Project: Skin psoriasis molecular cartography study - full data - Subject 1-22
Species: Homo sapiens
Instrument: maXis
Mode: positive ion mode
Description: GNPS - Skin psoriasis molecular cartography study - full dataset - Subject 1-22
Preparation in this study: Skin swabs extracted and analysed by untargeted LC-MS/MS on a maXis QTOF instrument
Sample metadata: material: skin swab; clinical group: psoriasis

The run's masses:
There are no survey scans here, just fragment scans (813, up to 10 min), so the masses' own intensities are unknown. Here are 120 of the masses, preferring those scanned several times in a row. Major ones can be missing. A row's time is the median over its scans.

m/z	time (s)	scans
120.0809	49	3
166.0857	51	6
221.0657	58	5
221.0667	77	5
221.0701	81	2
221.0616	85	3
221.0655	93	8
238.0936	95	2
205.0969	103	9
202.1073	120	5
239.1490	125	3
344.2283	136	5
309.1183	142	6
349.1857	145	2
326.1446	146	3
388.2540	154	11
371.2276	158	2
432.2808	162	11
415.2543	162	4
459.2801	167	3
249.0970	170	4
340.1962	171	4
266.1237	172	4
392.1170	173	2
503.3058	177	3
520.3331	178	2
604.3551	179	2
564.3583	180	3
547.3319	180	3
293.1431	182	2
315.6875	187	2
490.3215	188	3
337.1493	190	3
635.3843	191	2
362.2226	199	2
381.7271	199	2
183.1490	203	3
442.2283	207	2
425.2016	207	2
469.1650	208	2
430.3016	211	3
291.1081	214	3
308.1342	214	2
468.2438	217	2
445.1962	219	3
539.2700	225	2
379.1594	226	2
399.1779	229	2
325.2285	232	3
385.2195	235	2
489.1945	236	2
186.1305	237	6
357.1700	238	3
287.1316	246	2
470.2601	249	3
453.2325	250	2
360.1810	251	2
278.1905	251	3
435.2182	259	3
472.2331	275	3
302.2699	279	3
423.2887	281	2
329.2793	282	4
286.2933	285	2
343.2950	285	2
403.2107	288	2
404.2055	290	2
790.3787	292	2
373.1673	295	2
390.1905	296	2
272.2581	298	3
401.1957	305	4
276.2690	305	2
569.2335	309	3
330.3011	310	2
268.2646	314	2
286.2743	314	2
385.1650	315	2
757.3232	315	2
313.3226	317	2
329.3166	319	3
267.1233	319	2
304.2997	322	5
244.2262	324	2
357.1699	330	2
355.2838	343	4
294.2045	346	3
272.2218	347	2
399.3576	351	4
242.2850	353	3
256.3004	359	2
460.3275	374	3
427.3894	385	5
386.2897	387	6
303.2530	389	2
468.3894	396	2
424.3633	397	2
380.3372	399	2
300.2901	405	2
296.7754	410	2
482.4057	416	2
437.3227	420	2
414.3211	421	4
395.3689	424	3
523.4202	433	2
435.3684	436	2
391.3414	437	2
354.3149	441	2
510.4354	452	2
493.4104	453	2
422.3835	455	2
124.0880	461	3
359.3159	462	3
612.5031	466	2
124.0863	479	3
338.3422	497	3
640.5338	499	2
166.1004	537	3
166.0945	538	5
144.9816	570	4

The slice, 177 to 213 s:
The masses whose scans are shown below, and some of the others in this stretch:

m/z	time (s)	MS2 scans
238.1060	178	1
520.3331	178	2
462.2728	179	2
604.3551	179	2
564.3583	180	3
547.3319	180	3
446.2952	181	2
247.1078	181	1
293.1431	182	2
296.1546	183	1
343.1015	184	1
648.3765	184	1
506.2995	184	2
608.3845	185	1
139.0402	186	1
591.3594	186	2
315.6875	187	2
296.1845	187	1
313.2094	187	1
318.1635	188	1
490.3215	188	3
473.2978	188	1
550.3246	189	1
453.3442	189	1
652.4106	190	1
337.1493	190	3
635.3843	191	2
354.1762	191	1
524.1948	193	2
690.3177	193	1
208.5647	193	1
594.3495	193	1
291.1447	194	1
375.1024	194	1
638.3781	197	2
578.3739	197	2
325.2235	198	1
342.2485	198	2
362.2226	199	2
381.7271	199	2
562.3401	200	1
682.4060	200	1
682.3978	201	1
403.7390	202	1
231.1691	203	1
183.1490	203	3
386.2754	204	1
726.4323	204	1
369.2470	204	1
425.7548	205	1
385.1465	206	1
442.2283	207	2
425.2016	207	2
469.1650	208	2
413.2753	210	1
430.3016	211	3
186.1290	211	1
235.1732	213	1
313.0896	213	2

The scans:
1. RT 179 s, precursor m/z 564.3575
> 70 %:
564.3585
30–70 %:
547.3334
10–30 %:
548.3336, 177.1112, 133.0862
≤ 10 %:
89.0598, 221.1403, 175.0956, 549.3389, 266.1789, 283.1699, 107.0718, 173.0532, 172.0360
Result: [M+NH4]+ of C24H50O13, probably dodecaethylene glycol, OCCOCCOCCOCCOCCOCCOCCOCCOCCOCCOCCOCCO. Estimated probability 0.80. Likely class: Organooxygen compounds.
Ranked candidates for C24H50O13 [M+NH4]+:
- dodecaethylene glycol, OCCOCCOCCOCCOCCOCCOCCOCCOCCOCCOCCOCCO, p=0.80
- other, p=0.20
Peaks:
- 89.0598 C4H9O2+
- 133.0862 C6H13O3+
- 175.0956 C8H15O4+
- 177.1112 C8H17O4+
- 221.1403 C10H21O5+
- 283.1699 C19H23O2+
- 547.3334 C24H51O13+ loss of NH3
- 564.3585 C24H54NO13+ (precursor)

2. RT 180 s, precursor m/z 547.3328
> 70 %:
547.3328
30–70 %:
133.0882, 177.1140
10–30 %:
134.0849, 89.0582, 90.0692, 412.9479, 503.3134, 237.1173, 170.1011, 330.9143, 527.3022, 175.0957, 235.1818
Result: Elutes with scan 1, and together they fit one molecule, C24H50O13, as [M+NH4]+ there and [M+H]+ here. That would make the ion C24H51O13+.

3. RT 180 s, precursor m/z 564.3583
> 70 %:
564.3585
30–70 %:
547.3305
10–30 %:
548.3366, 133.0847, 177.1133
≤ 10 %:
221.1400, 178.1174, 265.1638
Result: [M+NH4]+ of C24H50O13, probably dodecaethylene glycol, OCCOCCOCCOCCOCCOCCOCCOCCOCCOCCOCCOCCO. Estimated probability 0.80. Likely class: Organooxygen compounds. This scan alone may not settle the call.
Ranked candidates for C24H50O13 [M+NH4]+:
- dodecaethylene glycol, OCCOCCOCCOCCOCCOCCOCCOCCOCCOCCOCCOCCO, p=0.80
- other, p=0.20
Peaks:
- 177.1133 C8H17O4+
- 221.1400 C10H21O5+
- 265.1638 C12H25O6+
- 547.3305 C24H51O13+ loss of NH3
- 564.3585 C24H54NO13+ (precursor)

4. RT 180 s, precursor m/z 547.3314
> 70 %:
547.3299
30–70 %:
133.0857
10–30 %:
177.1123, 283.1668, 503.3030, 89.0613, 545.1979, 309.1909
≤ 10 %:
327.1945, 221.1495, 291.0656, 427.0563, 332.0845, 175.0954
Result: Comes out with scan 1, and the two masses fit one molecule, C24H50O13, as [M+NH4]+ there and [M+H]+ here. [M+H]+ of C24H50O13; best candidate, uncertain: dodecaethylene glycol, OCCOCCOCCOCCOCCOCCOCCOCCOCCOCCOCCOCCO.

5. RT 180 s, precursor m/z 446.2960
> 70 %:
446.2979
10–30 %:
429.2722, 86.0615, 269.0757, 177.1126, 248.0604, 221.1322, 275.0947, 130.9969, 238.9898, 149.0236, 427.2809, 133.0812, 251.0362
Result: Composition C19H44NO10+; not identified further. This scan alone may not settle the call. Estimated probability 0.92.
Peaks:
- 130.9969 C4H3O5+
- 149.0236 C8H5O3+
- 177.1126 C8H17O4+
- 221.1322 C17H17+
- 248.0604 C5H14NO10+
- 429.2722 C19H41O10+ loss of NH3
- 446.2979 C19H44NO10+ (precursor)

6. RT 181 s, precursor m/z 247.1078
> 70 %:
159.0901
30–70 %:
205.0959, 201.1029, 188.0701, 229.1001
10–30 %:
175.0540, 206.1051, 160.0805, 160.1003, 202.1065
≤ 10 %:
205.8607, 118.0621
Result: [M+H]+ of C13H14N2O3. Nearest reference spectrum N-Acetyltryptophan, CC(O)=NC(Cc1c[nH]c2ccccc12)C(=O)O; the fit is partial, so an isomer is as likely. Class: Organic acids and derivatives > Carboxylic acids and derivatives.
Peaks:
- 188.0701 C11H10NO2+ loss of C2H5NO
- 201.1029 C12H13N2O+ loss of CH2O2
- 205.0959 C11H13N2O2+ loss of C2H2O

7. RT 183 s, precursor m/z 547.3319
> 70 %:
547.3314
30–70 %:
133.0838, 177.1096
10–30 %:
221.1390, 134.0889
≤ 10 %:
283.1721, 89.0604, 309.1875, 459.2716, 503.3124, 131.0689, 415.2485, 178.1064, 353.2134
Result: Comes out with scan 1, and the two masses fit one molecule, C24H50O13, as [M+NH4]+ there and [M+H]+ here. So this ion is probably C24H51O13+.

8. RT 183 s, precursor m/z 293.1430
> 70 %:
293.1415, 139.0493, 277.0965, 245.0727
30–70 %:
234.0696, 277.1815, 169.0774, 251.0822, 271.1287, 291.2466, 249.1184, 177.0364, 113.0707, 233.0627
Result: Precursor loses C3H9N to 234.0696. By mass alone: 113.0707 C5H9N2O+.

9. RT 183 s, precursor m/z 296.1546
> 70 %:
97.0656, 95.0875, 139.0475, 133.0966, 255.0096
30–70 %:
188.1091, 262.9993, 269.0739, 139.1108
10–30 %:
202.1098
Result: By mass alone: 133.0966 C5H13N2O2+, 97.0656 C6H9O+.

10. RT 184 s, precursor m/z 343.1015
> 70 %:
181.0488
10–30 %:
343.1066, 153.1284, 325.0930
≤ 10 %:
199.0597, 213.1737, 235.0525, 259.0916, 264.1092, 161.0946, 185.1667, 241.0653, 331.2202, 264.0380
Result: Composition C15H19O9+; not identified further. This scan alone may not settle the call. Estimated probability 0.95.
Ranked candidates for C15H20O10 [M+H-H2O]+:
- COc1cc(C(=O)OCC2OC(O)C(O)C(O)C2O)cc(OC)c1O, p=0.27
- Benzoic acid + 1O, 2MeO, O-Hex, COc1cc(C(=O)OC2OC(CO)C(O)C(O)C2O)cc(OC)c1O, p=0.06
- other, p=0.67
Peaks:
- 181.0488 C9H9O4+
- 199.0597 C9H11O5+
- 325.0930 C15H17O8+ loss of H2O

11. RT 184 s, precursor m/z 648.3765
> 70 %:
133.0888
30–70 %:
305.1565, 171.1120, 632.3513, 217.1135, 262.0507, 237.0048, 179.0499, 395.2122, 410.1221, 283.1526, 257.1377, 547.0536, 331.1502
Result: Ion formula probably C28H58NO15+. This scan alone may not settle the call. Estimated probability 0.85.
Peaks:
- 179.0499 C13H7O+
- 257.1377 C13H21O5+
- 283.1526 C15H23O5+
- 331.1502 C26H19+
- 632.3513 C27H54NO15+ loss of CH4

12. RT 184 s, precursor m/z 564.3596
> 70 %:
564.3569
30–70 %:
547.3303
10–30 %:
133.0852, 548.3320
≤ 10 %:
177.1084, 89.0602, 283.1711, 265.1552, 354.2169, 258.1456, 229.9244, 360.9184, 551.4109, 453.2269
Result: [M+NH4]+ of C24H50O13, probably dodecaethylene glycol, OCCOCCOCCOCCOCCOCCOCCOCCOCCOCCOCCOCCO. Estimated probability 0.80. Likely class: Organooxygen compounds. This scan alone may not settle the call.
Ranked candidates for C24H50O13 [M+NH4]+:
- dodecaethylene glycol, OCCOCCOCCOCCOCCOCCOCCOCCOCCOCCOCCOCCO, p=0.80
- other, p=0.20
Peaks:
- 89.0602 C4H9O2+
- 133.0852 C6H13O3+
- 283.1711 C19H23O2+
- 547.3303 C24H51O13+ loss of NH3
- 564.3569 C24H54NO13+ (precursor)

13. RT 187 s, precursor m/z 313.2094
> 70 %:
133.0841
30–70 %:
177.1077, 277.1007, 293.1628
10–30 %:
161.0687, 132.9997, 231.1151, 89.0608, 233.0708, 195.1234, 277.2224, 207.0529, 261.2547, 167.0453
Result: By mass alone: 89.0608 C4H9O2+. Commonly read as 89.0608 (polyethylene glycol unit), though other structures fit.

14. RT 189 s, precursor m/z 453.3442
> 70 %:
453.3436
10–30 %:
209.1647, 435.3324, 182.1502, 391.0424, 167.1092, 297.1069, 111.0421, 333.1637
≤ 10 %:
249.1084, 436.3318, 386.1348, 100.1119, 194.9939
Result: Ion formula probably C24H45N4O4+.

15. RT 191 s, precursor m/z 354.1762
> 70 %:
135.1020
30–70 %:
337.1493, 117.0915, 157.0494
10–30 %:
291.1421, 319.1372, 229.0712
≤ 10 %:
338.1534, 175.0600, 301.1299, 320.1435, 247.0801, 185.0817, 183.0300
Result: C14H28NO9+; most likely C14H24O9 as [M+NH4]+. No structure assigned. Estimated probability 0.93. Likely class: Carboxylic acids and derivatives.
Ranked candidates for C14H24O9 [M+NH4]+:
- CCOCCOCCOC(=O)CC(O)(CC(=O)OCC)C(=O)O, p=0.49
- other, p=0.51
Peaks:
- 117.0915 C6H13O2+
- 135.1020 C6H15O3+
- 157.0494 C7H9O4+
- 175.0600 C7H11O5+
- 183.0300 C8H7O5+
- 185.0817 C9H13O4+
- 291.1421 C13H23O7+ loss of CH5NO2
- 301.1299 C14H21O7+ loss of 2 H2O + NH3
- 319.1372 C14H23O8+ loss of H2O + NH3
- 337.1493 C14H25O9+ loss of NH3

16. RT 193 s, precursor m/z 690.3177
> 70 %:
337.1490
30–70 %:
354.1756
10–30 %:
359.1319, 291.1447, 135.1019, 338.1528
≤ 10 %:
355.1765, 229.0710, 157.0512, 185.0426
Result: Elutes with scan 15, and together they fit one molecule, C14H24O9, as [M+NH4]+ there and [2M+NH4]+ here. That would make the ion C28H52NO18+.
Peaks:
- 135.1019 C6H15O3+
- 229.0710 C10H13O6+
- 291.1447 C13H23O7+
- 337.1490 C14H25O9+
- 354.1756 C14H28NO9+
- 359.1319 C16H23O9+

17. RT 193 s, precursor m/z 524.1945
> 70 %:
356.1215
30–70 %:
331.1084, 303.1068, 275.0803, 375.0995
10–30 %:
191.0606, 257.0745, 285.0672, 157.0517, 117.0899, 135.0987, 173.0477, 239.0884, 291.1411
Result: Candidate ion formulas, none certain: C25H34NO9S+, score 0.14.

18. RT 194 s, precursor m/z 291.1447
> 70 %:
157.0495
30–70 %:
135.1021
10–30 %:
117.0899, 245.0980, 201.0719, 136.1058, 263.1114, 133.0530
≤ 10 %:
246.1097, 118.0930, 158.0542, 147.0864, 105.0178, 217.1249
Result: By mass alone: 135.1021 C6H15O3+, 105.0178 C3H5O4+.

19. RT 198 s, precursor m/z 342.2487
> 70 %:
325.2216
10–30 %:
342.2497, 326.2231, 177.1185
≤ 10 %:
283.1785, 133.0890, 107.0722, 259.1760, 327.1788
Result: Precursor loses NH3 to 325.2216.

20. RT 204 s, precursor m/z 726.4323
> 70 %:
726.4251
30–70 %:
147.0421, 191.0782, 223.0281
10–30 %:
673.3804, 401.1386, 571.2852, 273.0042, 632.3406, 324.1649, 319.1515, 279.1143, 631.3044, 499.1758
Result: Candidate ion formulas, none certain: C36H66NNaO10P+, score 0.11.

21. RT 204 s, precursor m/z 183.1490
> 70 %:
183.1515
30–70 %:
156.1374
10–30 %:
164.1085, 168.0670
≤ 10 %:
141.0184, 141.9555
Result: Precursor loses HCN to 156.1374. Candidate ion formulas, none certain: C10H19N2O+, score 0.14.

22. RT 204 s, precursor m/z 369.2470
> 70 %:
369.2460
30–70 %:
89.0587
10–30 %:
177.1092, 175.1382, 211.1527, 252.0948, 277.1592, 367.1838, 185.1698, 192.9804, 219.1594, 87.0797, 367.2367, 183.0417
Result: Composition C17H37O8+; not identified further. Some main peaks are unassigned, so the spectrum may be mixed.

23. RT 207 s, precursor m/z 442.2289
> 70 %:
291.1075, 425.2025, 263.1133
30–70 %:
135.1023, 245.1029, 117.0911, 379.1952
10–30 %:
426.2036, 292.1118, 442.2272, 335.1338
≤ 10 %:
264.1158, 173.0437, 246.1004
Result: Precursor loses NH3 to 425.2025. By mass alone: 135.1023 C6H15O3+.

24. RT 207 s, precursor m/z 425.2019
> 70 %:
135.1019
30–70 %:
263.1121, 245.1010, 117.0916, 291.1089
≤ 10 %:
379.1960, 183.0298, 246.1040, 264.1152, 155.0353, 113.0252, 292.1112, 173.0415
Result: C18H33O11+; most likely C18H32O11 as [M+H]+. No structure assigned. Estimated probability 0.86. Likely class: Carboxylic acids and derivatives.
Peaks:
- 117.0916 C6H13O2+
- 135.1019 C6H15O3+
- 155.0353 C7H7O4+
- 183.0298 C8H7O5+
- 245.1010 C11H17O6+
- 263.1121 C11H19O7+
- 291.1089 C12H19O8+
- 379.1960 C17H31O9+ loss of CH2O2

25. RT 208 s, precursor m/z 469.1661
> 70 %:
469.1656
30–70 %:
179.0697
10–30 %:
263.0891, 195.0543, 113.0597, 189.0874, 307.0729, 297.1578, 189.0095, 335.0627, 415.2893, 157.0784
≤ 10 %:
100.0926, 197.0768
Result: Appears at about the same time as scan 24, and together they fit one molecule, C18H32O11, as [M+H]+ there and [M+2Na-H]+ here. From this scan alone: Ion formula probably C20H30NaO11+. Another ion of the same compound would help confirm this.

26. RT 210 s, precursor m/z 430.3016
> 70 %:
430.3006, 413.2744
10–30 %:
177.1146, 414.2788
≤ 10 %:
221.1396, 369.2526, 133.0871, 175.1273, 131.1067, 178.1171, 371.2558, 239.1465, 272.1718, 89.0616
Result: Precursor loses NH3 to 413.2744.

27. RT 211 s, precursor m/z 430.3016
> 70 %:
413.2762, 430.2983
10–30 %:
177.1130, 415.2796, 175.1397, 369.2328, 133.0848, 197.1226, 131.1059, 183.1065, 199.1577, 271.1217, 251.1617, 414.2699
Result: Precursor loses NH3 to 413.2762.

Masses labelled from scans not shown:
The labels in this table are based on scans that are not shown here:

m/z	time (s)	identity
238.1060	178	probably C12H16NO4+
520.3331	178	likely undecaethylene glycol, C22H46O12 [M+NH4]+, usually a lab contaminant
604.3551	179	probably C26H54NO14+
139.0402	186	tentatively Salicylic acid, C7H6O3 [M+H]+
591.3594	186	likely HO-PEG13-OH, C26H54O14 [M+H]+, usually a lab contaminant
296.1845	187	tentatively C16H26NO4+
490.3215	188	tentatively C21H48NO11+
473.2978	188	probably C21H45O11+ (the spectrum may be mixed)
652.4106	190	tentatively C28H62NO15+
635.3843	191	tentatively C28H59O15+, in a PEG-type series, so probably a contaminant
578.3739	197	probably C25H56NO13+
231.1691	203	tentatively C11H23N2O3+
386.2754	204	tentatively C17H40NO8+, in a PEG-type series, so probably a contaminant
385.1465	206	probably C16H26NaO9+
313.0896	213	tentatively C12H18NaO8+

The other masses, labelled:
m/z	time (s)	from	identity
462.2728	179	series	probably a PEG-type polymer or detergent, one of a series with steps of C2H4O
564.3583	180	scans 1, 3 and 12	likely dodecaethylene glycol, C24H50O13 [M+NH4]+, usually a lab contaminant
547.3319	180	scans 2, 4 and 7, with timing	probably [M+H]+ of the molecule that gives 564.3583 (likely dodecaethylene glycol), usually a lab contaminant
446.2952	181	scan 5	probably C19H44NO10+
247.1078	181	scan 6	tentatively N-Acetyltryptophan or an isomer, C13H14N2O3 [M+H]+
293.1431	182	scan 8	no label
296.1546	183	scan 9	no label
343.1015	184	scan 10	probably C15H19O9+
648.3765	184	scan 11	tentatively C28H58NO15+
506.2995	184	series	probably a PEG-type polymer or detergent, one of a series with steps of C2H4O
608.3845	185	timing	probably [M+NH4]+ of the molecule that gives 591.3594 (likely HO-PEG13-OH), usually a lab contaminant
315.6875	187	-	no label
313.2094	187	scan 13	no label
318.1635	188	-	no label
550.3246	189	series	probably a PEG-type polymer or detergent, one of a series with steps of C2H4O
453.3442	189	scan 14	tentatively C24H45N4O4+
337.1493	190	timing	probably [M+H]+ of the molecule that gives 354.1762 (C14H24O9)
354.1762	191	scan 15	probably C14H24O9 [M+NH4]+
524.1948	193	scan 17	no label
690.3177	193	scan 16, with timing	probably [2M+NH4]+ of the molecule that gives 354.1762 (C14H24O9)
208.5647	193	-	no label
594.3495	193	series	probably a PEG-type polymer or detergent, one of a series with steps of C2H4O
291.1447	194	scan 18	no label
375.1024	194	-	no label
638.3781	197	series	probably a PEG-type polymer or detergent, one of a series with steps of C2H4O
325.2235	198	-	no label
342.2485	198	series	probably a PEG-type polymer or detergent, one of a series with steps of C2H4O
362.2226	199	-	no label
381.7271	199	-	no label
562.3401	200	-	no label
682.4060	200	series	probably a PEG-type polymer or detergent, one of a series with steps of C2H4O
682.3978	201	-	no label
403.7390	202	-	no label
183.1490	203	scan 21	no label
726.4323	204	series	probably a PEG-type polymer or detergent, one of a series with steps of C2H4O
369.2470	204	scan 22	probably C17H37O8+ (the spectrum may be mixed), in a PEG-type series, so probably a contaminant
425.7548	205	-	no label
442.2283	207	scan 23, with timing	probably [M+NH4]+ of the molecule that gives 425.2016 (C18H32O11)
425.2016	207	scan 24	probably C18H32O11 [M+H]+
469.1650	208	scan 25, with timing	tentatively C20H30NaO11+, though it may just be [M+2Na-H]+ of the molecule that gives 425.2016 (C18H32O11)
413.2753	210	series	probably a PEG-type polymer or detergent, one of a series with steps of C2H4O
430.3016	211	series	probably a PEG-type polymer or detergent, one of a series with steps of C2H4O
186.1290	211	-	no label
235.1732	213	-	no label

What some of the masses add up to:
- At 180 s, 2 masses probably come from one molecule, likely dodecaethylene glycol (C24H50O13), usually a lab contaminant: 564.3583 [M+NH4]+ and 547.3319 [M+H]+.
- At 186 s, 2 masses probably come from one molecule, likely HO-PEG13-OH (C26H54O14), usually a lab contaminant: 591.3594 [M+H]+ and 608.3845 [M+NH4]+.
- At 191 s, 3 masses probably come from one molecule, C14H24O9: 354.1762 [M+NH4]+, 337.1493 [M+H]+ and 690.3177 [2M+NH4]+.
- At 207 s, 2 masses probably come from one molecule, C18H32O11: 425.2016 [M+H]+ and 442.2283 [M+NH4]+.